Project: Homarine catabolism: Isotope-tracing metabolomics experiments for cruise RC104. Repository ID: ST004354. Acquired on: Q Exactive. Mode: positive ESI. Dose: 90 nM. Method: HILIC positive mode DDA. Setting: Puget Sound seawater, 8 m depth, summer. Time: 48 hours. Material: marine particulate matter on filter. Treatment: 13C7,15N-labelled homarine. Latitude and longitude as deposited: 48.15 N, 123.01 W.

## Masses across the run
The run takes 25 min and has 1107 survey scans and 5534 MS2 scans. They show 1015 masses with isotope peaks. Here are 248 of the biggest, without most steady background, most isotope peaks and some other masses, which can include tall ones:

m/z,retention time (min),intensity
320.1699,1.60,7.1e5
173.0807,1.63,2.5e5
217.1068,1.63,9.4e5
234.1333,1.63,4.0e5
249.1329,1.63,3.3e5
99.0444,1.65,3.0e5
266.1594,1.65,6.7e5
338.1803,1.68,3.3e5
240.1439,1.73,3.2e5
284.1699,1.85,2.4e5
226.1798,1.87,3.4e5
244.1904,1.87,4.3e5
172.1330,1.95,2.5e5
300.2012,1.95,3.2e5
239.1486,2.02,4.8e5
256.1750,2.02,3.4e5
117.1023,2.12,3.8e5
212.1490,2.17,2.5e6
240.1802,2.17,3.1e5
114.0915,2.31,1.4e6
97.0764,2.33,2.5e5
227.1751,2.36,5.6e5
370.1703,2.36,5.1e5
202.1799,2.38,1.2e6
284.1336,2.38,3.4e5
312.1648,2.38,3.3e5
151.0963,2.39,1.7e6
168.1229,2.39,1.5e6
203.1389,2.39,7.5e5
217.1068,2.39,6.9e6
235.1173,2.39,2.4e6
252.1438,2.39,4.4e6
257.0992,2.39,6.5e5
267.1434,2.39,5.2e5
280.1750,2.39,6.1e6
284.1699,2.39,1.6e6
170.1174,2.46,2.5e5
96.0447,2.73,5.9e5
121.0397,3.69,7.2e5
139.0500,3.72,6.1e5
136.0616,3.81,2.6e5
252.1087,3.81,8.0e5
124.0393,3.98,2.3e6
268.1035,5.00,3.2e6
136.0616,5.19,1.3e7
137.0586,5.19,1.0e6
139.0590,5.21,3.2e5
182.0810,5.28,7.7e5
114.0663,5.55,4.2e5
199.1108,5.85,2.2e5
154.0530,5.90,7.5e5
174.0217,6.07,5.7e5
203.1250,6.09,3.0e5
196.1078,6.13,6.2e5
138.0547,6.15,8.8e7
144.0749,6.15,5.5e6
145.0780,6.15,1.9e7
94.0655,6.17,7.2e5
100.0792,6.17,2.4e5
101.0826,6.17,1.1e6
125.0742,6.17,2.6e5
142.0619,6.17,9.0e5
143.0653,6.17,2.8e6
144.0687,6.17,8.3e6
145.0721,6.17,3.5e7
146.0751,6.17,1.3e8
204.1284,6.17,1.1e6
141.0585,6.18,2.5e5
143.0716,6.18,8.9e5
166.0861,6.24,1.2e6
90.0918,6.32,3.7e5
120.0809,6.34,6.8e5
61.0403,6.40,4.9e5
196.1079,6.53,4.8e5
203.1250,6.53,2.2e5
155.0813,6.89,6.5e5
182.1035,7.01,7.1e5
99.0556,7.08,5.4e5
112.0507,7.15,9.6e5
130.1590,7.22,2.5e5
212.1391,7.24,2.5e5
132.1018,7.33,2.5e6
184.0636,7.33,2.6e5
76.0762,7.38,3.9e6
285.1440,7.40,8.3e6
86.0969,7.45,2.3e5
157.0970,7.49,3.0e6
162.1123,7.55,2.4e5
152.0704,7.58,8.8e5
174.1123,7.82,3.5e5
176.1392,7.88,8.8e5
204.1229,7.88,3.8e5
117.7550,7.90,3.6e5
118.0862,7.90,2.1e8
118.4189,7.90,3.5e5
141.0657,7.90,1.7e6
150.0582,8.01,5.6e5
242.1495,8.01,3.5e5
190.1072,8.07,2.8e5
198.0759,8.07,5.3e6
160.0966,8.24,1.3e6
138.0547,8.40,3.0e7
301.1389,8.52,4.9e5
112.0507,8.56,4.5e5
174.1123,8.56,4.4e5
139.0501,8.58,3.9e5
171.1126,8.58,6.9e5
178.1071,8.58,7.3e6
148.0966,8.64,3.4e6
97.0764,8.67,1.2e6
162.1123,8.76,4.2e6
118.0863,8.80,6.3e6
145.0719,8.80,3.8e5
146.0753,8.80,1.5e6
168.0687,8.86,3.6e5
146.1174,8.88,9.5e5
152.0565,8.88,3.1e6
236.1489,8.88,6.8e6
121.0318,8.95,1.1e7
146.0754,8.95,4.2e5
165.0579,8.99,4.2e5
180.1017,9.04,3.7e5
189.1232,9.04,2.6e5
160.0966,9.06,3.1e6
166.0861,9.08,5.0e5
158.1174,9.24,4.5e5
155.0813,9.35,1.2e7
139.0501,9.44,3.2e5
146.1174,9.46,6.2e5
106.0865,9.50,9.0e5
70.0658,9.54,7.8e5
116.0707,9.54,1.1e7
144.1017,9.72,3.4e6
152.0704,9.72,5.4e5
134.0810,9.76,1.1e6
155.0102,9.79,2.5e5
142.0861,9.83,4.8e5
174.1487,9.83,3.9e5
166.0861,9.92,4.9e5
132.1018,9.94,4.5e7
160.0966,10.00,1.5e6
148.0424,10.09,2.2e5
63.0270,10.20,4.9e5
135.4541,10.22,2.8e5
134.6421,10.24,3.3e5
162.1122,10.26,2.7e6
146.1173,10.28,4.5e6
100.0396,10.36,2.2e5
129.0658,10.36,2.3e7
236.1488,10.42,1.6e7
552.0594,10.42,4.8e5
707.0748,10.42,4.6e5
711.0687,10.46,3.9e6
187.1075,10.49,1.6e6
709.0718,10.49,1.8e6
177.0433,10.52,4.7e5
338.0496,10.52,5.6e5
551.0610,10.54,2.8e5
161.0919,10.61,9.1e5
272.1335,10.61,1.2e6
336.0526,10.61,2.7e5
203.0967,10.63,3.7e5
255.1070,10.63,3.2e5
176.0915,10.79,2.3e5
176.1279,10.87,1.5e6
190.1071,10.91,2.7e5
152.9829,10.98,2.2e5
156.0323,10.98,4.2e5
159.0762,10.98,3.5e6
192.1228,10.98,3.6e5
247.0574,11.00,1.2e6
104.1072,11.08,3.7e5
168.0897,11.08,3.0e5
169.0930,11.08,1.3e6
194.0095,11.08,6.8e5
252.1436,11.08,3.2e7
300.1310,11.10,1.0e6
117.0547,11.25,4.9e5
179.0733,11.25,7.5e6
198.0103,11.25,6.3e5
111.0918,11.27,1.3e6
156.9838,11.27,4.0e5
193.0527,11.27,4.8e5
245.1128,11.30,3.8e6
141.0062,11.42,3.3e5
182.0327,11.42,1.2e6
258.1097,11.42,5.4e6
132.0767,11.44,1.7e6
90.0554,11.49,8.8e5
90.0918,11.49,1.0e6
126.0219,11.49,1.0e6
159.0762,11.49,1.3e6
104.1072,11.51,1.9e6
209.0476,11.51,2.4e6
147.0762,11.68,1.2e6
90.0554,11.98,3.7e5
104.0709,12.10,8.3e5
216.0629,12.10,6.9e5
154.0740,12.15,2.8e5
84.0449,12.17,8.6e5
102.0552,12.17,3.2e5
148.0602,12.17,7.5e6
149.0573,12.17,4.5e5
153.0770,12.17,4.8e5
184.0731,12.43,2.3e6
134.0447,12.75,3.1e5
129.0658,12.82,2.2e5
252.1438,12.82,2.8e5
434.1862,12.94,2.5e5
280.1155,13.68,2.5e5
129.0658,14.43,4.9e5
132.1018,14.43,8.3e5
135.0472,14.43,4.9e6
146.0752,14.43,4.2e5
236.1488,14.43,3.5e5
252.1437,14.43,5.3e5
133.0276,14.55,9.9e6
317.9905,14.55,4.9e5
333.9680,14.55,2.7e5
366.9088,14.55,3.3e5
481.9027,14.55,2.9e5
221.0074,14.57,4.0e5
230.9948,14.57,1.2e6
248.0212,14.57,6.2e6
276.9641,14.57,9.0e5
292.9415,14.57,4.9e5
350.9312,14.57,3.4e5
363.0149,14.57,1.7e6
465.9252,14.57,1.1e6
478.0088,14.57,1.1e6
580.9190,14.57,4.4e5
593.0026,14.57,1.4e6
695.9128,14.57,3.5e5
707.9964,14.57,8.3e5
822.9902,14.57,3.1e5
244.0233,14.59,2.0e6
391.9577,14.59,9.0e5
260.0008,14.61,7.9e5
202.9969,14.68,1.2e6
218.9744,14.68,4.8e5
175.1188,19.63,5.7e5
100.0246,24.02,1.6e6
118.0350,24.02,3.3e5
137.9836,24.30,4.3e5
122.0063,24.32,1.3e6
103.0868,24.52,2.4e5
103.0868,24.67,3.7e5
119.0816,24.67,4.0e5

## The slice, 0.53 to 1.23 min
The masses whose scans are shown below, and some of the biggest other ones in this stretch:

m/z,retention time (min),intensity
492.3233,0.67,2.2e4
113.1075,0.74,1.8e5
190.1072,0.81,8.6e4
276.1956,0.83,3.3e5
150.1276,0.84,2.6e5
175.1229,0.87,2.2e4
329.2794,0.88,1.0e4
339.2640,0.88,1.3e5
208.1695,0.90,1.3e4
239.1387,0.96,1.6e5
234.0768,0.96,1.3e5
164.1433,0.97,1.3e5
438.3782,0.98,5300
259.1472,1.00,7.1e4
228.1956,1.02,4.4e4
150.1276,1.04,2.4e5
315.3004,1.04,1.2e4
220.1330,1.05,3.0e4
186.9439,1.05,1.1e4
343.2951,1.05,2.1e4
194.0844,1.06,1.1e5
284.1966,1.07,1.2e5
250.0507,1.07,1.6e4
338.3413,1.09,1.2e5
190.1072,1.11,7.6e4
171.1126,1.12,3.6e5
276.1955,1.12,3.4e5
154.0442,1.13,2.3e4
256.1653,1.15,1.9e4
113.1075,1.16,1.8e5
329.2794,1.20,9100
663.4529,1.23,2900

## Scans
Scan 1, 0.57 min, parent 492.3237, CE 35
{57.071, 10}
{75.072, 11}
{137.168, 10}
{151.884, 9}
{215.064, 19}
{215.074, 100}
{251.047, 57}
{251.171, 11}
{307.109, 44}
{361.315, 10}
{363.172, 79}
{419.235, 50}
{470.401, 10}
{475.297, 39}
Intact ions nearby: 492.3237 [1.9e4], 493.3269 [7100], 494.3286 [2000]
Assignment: Ion C28H47NO4P+, likely [M+NH4]+ of C28H43O4P; structure open.
Assigned peaks:
- m/z 57.071 C4H9+
- m/z 251.047 C12H12O4P+
- m/z 363.172 C20H28O4P+
- m/z 419.235 C24H36O4P+ (loss of C4H11N)
- m/z 475.297 C28H44O4P+ (loss of NH3)
Chance of each structure for C28H43O4P [M+NH4]+:
- bis(2,4-ditert-butylphenyl) hydrogen phosphate, CC(C)(C)c1ccc(OP(=O)(O)Oc2ccc(C(C)(C)C)cc2C(C)(C)C)c(C(C)(C)C)c1 (18%)
- bis(2,6-ditert-butylphenyl) hydrogen phosphate, CC(C)(C)c1cccc(C(C)(C)C)c1OP(=O)(O)Oc1c(C(C)(C)C)cccc1C(C)(C)C (9%)
- CC(C)(C)CC(C)(C)c1ccc(OP(=O)(O)Oc2ccc(C(C)(C)CC(C)(C)C)cc2)cc1 (4%)
- bis(3,5-ditert-butylphenyl) hydrogen phosphate, CC(C)(C)c1cc(OP(=O)(O)Oc2cc(C(C)(C)C)cc(C(C)(C)C)c2)cc(C(C)(C)C)c1 (3%)
- something else (66%)

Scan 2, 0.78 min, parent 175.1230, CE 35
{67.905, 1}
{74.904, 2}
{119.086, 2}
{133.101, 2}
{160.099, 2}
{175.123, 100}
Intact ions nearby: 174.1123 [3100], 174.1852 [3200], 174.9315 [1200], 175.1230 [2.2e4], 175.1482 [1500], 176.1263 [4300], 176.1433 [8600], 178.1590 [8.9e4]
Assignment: Composition C11H15N2+; not identified further.
Assigned peaks:
- m/z 119.086 C9H11+ (loss of C2H4N2)
- m/z 133.101 C10H13+ (loss of CH2N2)
- m/z 160.099 C10H12N2+•
- m/z 175.123 precursor
Chance of each structure:
- methyl-(2,3,4-trimethylphenyl)cyanamide, Cc1ccc(N(C)C#N)c(C)c1C as [M+H]+ (26%)
- 1,2,3,6-tetramethylpyrrolo[1,2-a]pyrazin-2-ium, Cc1ccc2c(C)[n+](C)c(C)cn12 as [M]+ (4%)
- 4,5,6,7-tetramethyl-2H-benzimidazole, Cc1c(C)c(C)c2c(c1C)=NCN=2 as [M+H]+ (3%)
- something else (67%)

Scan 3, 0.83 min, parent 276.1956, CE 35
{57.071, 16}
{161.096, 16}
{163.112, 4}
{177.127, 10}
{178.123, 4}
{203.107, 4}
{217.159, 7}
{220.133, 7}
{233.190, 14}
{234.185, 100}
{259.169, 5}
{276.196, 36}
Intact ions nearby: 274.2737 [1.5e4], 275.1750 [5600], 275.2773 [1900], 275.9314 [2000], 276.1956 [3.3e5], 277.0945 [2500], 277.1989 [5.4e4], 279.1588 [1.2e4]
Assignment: Composition C17H26NO2+; not identified further.
Assigned peaks:
- m/z 57.071 C4H9+
- m/z 161.096 C11H13O+
- m/z 177.127 C12H17O+ (loss of C5H9NO)
- m/z 203.107 C13H15O2+ (loss of C4H11N)
- m/z 217.159 C15H21O+ (loss of C2H5NO)
- m/z 220.133 C13H18NO2+ (loss of C4H8)
- m/z 233.190 C16H25O+ (loss of HNCO)
- m/z 234.185 C15H24NO+ (loss of C2H2O)
- m/z 259.169 C17H23O2+ (loss of NH3)
- m/z 276.196 precursor

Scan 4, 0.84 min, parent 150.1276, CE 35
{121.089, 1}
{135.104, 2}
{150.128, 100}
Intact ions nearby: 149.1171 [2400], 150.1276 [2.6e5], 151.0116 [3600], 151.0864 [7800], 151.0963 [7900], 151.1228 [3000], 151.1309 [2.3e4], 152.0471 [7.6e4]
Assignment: Composition C10H16N+; not identified further.
Assigned peaks:
- m/z 121.089 C8H11N+•
- m/z 135.104 C9H13N+•
- m/z 150.128 precursor

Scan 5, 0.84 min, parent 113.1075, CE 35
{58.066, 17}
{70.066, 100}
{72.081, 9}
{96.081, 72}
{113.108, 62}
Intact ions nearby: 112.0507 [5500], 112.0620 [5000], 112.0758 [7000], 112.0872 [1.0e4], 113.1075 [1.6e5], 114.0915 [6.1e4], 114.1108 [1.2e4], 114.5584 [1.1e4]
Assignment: Ion C6H13N2+, likely [M+H]+ of C6H12N2; structure open.
Assigned peaks:
- m/z 58.066 C3H8N+ (loss of C3H5N)
- m/z 70.066 C4H8N+ (loss of C2H5N)
- m/z 72.081 C4H10N+ (loss of C2H3N)
- m/z 96.081 C6H10N+ (loss of NH3)
- m/z 113.108 precursor

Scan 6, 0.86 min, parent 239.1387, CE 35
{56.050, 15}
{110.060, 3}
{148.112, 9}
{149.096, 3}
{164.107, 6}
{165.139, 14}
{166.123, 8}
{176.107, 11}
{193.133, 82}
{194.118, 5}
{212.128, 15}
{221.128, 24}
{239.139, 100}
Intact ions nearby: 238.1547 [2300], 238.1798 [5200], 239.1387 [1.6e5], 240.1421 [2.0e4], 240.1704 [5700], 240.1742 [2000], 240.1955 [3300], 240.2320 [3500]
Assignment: Composition C12H19N2O3+; not identified further. Likely class: Carboxylic acids and derivatives.
Assigned peaks:
- m/z 56.050 C3H6N+
- m/z 148.112 C10H14N+ (loss of C2H5NO3)
- m/z 164.107 C10H14NO+ (loss of C2H5NO2)
- m/z 165.139 C10H17N2+ (loss of C2H2O3)
- m/z 166.123 C10H16NO+ (loss of C2H3NO2)
- m/z 176.107 C11H14NO+ (loss of CH5NO2)
- m/z 193.133 C11H17N2O+ (loss of CH2O2)
- m/z 194.118 C11H16NO2+ (loss of CH3NO)
- m/z 212.128 C11H18NO3+ (loss of HCN)
- m/z 221.128 C12H17N2O2+ (loss of H2O)
- m/z 239.139 precursor

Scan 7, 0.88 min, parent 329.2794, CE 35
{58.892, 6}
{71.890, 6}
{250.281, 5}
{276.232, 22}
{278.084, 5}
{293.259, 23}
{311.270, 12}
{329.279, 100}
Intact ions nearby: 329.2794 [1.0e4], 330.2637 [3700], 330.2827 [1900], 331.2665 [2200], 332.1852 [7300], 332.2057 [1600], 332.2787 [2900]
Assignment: Composition C18H37N2O3+; not identified further.
Assigned peaks:
- m/z 276.232 C18H30NO+ (loss of 2 H2O + NH3)
- m/z 293.259 C18H33N2O+ (loss of 2 H2O)
- m/z 311.270 C18H35N2O2+ (loss of H2O)
- m/z 329.279 precursor

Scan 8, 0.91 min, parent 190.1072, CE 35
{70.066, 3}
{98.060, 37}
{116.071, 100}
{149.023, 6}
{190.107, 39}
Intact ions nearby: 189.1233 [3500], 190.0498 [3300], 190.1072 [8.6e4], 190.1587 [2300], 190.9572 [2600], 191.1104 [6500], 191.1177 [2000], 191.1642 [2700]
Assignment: Composition C8H16NO4+; not identified further. Likely class: Carboxylic acids and derivatives.
Assigned peaks:
- m/z 98.060 C5H8NO+ (loss of C3H8O3)
- m/z 116.071 C5H10NO2+ (loss of C3H6O2)
- m/z 190.107 precursor

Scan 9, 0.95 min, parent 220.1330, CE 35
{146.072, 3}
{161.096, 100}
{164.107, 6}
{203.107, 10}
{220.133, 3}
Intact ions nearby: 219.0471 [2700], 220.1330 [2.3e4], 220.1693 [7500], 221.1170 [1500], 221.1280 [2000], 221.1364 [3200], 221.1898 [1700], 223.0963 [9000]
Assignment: Composition C13H18NO2+; not identified further.
Assigned peaks:
- m/z 161.096 C11H13O+ (loss of C2H5NO)
- m/z 164.107 C10H14NO+ (loss of C3H4O)
- m/z 203.107 C13H15O2+ (loss of NH3)
- m/z 220.133 precursor

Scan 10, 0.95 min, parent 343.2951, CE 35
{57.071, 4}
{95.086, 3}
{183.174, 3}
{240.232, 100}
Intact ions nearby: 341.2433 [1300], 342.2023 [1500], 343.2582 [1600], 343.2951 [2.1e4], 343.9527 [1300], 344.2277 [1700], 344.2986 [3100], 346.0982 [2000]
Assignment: Composition C19H39N2O3+; not identified further. Likely class: Carboxylic acids and derivatives.
Assigned peaks:
- m/z 240.232 C15H30NO+

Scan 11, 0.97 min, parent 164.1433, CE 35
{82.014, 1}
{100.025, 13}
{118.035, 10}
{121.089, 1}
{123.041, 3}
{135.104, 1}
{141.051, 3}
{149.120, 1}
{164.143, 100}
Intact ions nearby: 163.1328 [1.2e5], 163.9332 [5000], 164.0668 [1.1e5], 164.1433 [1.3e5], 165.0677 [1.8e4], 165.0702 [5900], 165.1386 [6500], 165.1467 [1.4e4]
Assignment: Ion formula probably C11H18N+. This spectrum alone may not be enough to confirm it.

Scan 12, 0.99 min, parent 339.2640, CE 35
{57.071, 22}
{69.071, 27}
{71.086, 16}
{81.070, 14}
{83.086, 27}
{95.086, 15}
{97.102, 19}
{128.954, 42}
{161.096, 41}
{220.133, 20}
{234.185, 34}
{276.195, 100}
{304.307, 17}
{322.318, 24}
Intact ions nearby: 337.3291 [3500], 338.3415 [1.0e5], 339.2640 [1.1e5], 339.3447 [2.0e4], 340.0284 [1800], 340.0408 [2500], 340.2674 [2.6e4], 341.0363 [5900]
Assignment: By mass alone: 161.096 C11H13O+, 97.102 C7H13+, 95.086 C7H11+, 83.086 C6H11+, 81.070 C6H9+, 71.086 C5H11+.

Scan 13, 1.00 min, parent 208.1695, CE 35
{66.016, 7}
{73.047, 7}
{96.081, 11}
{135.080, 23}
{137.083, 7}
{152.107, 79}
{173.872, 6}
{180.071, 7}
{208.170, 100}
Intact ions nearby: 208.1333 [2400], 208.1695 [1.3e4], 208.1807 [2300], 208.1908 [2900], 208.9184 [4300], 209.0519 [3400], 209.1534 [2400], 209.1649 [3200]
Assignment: Composition C13H22NO+; not identified further.
Assigned peaks:
- m/z 96.081 C6H10N+
- m/z 135.080 C9H11O+ (loss of C4H11N)
- m/z 152.107 C9H14NO+ (loss of C4H8)
- m/z 208.170 precursor

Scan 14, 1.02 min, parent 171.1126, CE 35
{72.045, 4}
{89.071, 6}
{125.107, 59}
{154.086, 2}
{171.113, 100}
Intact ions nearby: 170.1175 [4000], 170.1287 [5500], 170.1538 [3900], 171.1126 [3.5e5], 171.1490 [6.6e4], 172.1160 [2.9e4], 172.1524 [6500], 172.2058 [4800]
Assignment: Ion C8H15N2O2+, likely [M+H]+ of C8H14N2O2; structure open. Likely class: Carboxylic acids and derivatives.
Assigned peaks:
- m/z 72.045 C3H6NO+ (loss of C5H9NO)
- m/z 89.071 C3H9N2O+ (loss of C5H6O)
- m/z 125.107 C7H13N2+ (loss of CH2O2)
- m/z 171.113 precursor

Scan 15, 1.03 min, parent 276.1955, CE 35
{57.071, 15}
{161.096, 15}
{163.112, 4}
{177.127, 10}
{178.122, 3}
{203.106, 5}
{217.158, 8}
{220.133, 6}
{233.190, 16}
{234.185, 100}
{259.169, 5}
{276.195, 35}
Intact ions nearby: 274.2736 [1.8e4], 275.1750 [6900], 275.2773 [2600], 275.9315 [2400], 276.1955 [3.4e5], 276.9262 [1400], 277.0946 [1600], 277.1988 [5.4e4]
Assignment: Composition C17H26NO2+; not identified further.
Assigned peaks:
- m/z 57.071 C4H9+
- m/z 161.096 C11H13O+
- m/z 177.127 C12H17O+ (loss of C5H9NO)
- m/z 203.106 C13H15O2+ (loss of C4H11N)
- m/z 217.158 C15H21O+ (loss of C2H5NO)
- m/z 220.133 C13H18NO2+ (loss of C4H8)
- m/z 233.190 C16H25O+ (loss of HNCO)
- m/z 234.185 C15H24NO+ (loss of C2H2O)
- m/z 259.169 C17H23O2+ (loss of NH3)
- m/z 276.195 precursor
Chance of each structure for C17H25NO2 [M+H]+:
- CC(C)(C)c1cc(C2CC(=O)N2)cc(C(C)(C)C)c1O (in silico) (10%)
- 3-(3,5-ditert-butyl-2-hydroxyphenyl)prop-2-enamide, CC(C)(C)c1cc(C=CC(N)=O)c(O)c(C(C)(C)C)c1 (3%)
- something else (87%)

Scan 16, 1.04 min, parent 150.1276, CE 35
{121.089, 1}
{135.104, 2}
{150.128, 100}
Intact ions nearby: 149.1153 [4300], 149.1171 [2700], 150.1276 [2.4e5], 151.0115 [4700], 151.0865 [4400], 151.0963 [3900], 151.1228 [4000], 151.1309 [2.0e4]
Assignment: Composition C10H16N+; not identified further.
Assigned peaks:
- m/z 121.089 C8H11N+•
- m/z 135.104 C9H13N+•
- m/z 150.128 precursor

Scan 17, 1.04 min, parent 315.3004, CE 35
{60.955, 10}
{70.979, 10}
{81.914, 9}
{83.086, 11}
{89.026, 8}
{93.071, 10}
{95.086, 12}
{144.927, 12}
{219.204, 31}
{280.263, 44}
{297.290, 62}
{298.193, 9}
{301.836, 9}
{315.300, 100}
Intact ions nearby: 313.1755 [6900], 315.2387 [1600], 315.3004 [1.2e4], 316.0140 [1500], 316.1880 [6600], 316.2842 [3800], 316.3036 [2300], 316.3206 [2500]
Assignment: Ion formula probably C18H39N2O2+.

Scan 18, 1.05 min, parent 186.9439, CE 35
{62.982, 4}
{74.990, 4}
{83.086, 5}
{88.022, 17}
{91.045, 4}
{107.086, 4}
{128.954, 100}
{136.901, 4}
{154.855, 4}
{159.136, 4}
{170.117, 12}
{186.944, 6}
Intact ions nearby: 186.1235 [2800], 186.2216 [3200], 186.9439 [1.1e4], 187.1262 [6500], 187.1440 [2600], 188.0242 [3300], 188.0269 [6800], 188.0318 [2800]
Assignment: Reads as inorganic or metal-containing ion.

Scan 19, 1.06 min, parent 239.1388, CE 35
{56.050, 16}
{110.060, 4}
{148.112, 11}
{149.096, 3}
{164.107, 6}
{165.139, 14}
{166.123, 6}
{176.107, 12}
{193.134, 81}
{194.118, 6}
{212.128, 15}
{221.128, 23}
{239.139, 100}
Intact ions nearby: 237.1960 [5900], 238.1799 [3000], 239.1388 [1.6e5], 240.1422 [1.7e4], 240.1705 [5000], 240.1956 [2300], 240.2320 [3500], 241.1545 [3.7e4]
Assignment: Composition C12H19N2O3+; not identified further. Likely class: Carboxylic acids and derivatives.
Assigned peaks:
- m/z 56.050 C3H6N+
- m/z 110.060 C6H8NO+
- m/z 148.112 C10H14N+ (loss of C2H5NO3)
- m/z 164.107 C10H14NO+ (loss of C2H5NO2)
- m/z 165.139 C10H17N2+ (loss of C2H2O3)
- m/z 166.123 C10H16NO+ (loss of C2H3NO2)
- m/z 176.107 C11H14NO+ (loss of CH5NO2)
- m/z 193.134 C11H17N2O+ (loss of CH2O2)
- m/z 194.118 C11H16NO2+ (loss of CH3NO)
- m/z 212.128 C11H18NO3+ (loss of HCN)
- m/z 221.128 C12H17N2O2+ (loss of H2O)
- m/z 239.139 precursor

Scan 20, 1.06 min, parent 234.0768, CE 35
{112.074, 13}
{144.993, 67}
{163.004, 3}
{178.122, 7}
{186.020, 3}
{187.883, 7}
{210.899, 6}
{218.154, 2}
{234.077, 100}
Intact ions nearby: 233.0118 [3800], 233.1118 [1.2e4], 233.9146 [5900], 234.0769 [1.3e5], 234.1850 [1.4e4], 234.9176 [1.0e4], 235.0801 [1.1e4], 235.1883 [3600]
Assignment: [M+Na]+ of C7H17NO4S; best candidate, uncertain: C[N+](C)(CCO)CCCS(=O)(=O)[O-]. Likely class: Organic sulfonic acids and derivatives.
Assigned peaks:
- m/z 112.074 C4H11NNaO+
- m/z 144.993 C3H6NaO3S+ (loss of C4H11NO)
- m/z 163.004 C3H8NaO4S+ (loss of C4H9N)
- m/z 234.077 precursor
Chance of each structure for C7H17NO4S [M+Na]+:
- C[N+](C)(CCO)CCCS(=O)(=O)[O-] (54%)
- something else (46%)

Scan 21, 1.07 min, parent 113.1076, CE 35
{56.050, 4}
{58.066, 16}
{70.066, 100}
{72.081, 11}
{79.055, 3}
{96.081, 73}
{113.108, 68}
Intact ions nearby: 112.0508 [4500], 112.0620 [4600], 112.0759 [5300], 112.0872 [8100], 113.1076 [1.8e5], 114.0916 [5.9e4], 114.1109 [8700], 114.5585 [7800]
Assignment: Ion C6H13N2+, likely [M+H]+ of C6H12N2; structure open.
Assigned peaks:
- m/z 58.066 C3H8N+ (loss of C3H5N)
- m/z 70.066 C4H8N+ (loss of C2H5N)
- m/z 72.081 C4H10N+ (loss of C2H3N)
- m/z 96.081 C6H10N+ (loss of NH3)
- m/z 113.108 precursor

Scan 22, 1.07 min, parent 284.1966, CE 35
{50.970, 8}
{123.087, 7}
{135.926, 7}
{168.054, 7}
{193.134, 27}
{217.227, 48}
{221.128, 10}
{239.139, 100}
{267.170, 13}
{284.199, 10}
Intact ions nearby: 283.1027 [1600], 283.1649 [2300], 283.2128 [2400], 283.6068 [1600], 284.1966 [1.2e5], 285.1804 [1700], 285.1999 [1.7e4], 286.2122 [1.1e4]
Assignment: Ion formula probably C14H26N3O3+.
Assigned peaks:
- m/z 193.134 C11H17N2O+ (loss of C3H9NO2)
- m/z 221.128 C12H17N2O2+
- m/z 239.139 C12H19N2O3+ (loss of C2H7N)
- m/z 267.170 C14H23N2O3+ (loss of NH3)
- m/z 284.199 precursor

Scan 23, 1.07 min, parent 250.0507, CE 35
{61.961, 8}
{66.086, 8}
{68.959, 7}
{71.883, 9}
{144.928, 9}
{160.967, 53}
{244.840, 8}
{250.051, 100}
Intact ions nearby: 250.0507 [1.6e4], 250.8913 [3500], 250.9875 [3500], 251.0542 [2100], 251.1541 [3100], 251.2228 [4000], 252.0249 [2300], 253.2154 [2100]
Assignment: Reads as inorganic or metal-containing ion.

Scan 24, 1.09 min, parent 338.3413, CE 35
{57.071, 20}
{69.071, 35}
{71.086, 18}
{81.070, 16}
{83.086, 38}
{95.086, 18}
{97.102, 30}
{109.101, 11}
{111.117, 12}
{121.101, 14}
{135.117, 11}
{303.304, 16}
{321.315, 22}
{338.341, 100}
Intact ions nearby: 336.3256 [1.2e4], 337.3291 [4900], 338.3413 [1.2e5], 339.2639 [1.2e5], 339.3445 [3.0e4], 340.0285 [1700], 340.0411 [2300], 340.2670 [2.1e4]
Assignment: Ion C22H44NO+, likely [M+H]+ of C22H43NO; structure open. Likely class: Fatty Acyls.
Assigned peaks:
- m/z 57.071 C4H9+
- m/z 69.071 C5H9+
- m/z 71.086 C5H11+
- m/z 81.070 C6H9+
- m/z 83.086 C6H11+
- m/z 95.086 C7H11+
- m/z 97.102 C7H13+
- m/z 109.101 C8H13+
- m/z 111.117 C8H15+
- m/z 121.101 C9H13+
- m/z 135.117 C10H15+
- m/z 321.315 C22H41O+ (loss of NH3)
- m/z 338.341 precursor

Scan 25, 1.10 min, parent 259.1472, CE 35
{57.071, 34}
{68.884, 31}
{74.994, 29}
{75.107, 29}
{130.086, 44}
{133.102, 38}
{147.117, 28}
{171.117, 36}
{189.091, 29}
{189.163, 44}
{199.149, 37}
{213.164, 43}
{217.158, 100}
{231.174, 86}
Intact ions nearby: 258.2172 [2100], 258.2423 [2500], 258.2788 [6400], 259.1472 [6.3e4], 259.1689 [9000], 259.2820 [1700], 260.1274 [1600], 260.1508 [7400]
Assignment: By mass alone: 133.102 C10H13+, 130.086 C6H12NO2+, 57.071 C4H9+.

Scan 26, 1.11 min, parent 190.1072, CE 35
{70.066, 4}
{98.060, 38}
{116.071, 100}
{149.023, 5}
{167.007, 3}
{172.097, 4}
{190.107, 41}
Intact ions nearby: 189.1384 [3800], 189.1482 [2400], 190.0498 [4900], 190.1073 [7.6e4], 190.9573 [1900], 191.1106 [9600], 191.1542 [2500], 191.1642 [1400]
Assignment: Composition C8H16NO4+; not identified further. Likely class: Carboxylic acids and derivatives.
Assigned peaks:
- m/z 70.066 C4H8N+
- m/z 98.060 C5H8NO+ (loss of C3H8O3)
- m/z 116.071 C5H10NO2+ (loss of C3H6O2)
- m/z 190.107 precursor

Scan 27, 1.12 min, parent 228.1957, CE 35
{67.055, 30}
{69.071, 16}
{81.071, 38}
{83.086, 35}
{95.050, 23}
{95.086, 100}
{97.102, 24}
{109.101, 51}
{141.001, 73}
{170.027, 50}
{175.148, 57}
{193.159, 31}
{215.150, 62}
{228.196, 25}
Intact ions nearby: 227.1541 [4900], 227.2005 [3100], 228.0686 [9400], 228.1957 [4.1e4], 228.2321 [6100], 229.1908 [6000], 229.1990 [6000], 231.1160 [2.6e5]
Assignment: Composition C13H26NO2+; not identified further.
Assigned peaks:
- m/z 67.055 C5H7+
- m/z 69.071 C5H9+
- m/z 81.071 C6H9+
- m/z 83.086 C6H11+
- m/z 95.050 C6H7O+
- m/z 95.086 C7H11+
- m/z 97.102 C7H13+
- m/z 109.101 C8H13+
- m/z 175.148 C13H19+ (loss of 2 H2O + NH3)
- m/z 193.159 C13H21O+ (loss of H2O + NH3)
- m/z 228.196 precursor

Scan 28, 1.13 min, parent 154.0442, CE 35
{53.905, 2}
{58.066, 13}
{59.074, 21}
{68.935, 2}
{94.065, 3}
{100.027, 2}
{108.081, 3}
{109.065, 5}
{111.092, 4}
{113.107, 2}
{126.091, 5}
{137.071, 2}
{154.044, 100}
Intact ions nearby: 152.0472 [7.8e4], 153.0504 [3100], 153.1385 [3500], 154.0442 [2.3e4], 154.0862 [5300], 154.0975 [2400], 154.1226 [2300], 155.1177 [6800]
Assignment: By mass alone: 109.065 C7H9O+, 94.065 C6H8N+.

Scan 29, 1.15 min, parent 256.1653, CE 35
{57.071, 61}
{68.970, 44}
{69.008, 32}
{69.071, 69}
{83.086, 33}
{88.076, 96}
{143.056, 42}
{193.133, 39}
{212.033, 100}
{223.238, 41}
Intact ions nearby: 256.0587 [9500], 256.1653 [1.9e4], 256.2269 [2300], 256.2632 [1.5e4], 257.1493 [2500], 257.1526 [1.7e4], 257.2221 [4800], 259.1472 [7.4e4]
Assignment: Ion formula probably C12H22N3O3+. A better scan would help confirm this. The spectrum may be mixed.
Assigned peaks:
- m/z 57.071 C4H9+
- m/z 69.008 C2HN2O+
- m/z 69.071 C5H9+
- m/z 83.086 C6H11+
- m/z 88.076 C4H10NO+
- m/z 193.133 C11H17N2O+ (loss of CH5NO2)

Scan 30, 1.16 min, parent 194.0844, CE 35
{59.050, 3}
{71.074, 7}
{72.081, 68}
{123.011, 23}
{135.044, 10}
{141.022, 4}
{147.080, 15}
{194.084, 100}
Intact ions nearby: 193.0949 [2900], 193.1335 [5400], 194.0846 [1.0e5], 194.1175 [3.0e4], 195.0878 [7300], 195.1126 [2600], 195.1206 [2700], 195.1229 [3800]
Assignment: Ion formula probably C7H16NO3S+.
Assigned peaks:
- m/z 72.081 C4H10N+
- m/z 123.011 C3H7O3S+ (loss of C4H9N)
- m/z 194.084 precursor

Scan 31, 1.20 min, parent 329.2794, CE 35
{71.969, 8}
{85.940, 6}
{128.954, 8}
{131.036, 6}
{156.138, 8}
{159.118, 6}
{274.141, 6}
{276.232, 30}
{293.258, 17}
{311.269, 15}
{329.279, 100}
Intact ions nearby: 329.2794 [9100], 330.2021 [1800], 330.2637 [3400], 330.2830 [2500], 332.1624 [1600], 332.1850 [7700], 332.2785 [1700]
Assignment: Composition C18H37N2O3+; not identified further.

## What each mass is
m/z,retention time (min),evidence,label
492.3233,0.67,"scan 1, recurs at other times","probably C28H43O4P [M+NH4]+ (perhaps background, or a peak's tail)"
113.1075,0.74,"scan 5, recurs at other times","probably C6H12N2 [M+H]+ (perhaps background, or a peak's tail)"
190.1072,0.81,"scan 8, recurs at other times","C8H16NO4+ (perhaps background, or a peak's tail)"
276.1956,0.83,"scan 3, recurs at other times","C17H26NO2+ (perhaps background, or a peak's tail)"
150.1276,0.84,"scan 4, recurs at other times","C10H16N+ (perhaps background, or a peak's tail)"
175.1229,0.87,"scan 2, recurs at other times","C11H15N2+ (perhaps background, or a peak's tail)"
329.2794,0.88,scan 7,C18H37N2O3+
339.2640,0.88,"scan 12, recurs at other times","unlabelled (perhaps background, or a peak's tail)"
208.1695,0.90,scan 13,C13H22NO+
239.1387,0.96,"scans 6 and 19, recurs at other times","C12H19N2O3+ (perhaps background, or a peak's tail)"
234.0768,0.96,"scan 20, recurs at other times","tentatively C[N+](C)(CCO)CCCS(=O)(=O)[O-], C7H17NO4S [M+Na]+, usually a lab contaminant (perhaps background, or a peak's tail)"
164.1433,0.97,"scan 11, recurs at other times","tentatively C11H18N+ (perhaps background, or a peak's tail)"
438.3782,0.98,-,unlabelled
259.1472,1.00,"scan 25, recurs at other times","unlabelled (perhaps background, or a peak's tail)"
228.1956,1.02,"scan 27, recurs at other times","C13H26NO2+ (perhaps background, or a peak's tail)"
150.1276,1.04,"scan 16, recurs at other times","C10H16N+ (perhaps background, or a peak's tail)"
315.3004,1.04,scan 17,tentatively C18H39N2O2+
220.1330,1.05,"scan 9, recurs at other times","C13H18NO2+ (perhaps background, or a peak's tail)"
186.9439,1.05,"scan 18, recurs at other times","probably an inorganic or metal-containing ion (perhaps background, or a peak's tail)"
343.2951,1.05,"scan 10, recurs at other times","C19H39N2O3+ (perhaps background, or a peak's tail)"
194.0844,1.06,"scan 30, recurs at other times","tentatively C7H16NO3S+ (perhaps background, or a peak's tail)"
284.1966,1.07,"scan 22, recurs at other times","tentatively C14H26N3O3+ (perhaps background, or a peak's tail)"
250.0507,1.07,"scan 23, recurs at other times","probably an inorganic or metal-containing ion (perhaps background, or a peak's tail)"
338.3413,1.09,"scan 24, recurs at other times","probably C22H43NO [M+H]+ (perhaps background, or a peak's tail)"
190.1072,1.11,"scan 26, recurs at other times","C8H16NO4+ (perhaps background, or a peak's tail)"
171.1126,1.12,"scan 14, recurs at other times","probably C8H14N2O2 [M+H]+ (perhaps background, or a peak's tail)"
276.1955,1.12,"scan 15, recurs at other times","C17H26NO2+ (perhaps background, or a peak's tail)"
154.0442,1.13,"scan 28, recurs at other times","unlabelled (perhaps background, or a peak's tail)"
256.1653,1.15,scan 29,tentatively C12H22N3O3+ (the spectrum may be mixed)
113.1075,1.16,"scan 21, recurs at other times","probably C6H12N2 [M+H]+ (perhaps background, or a peak's tail)"
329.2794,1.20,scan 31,probably C18H37N2O3+
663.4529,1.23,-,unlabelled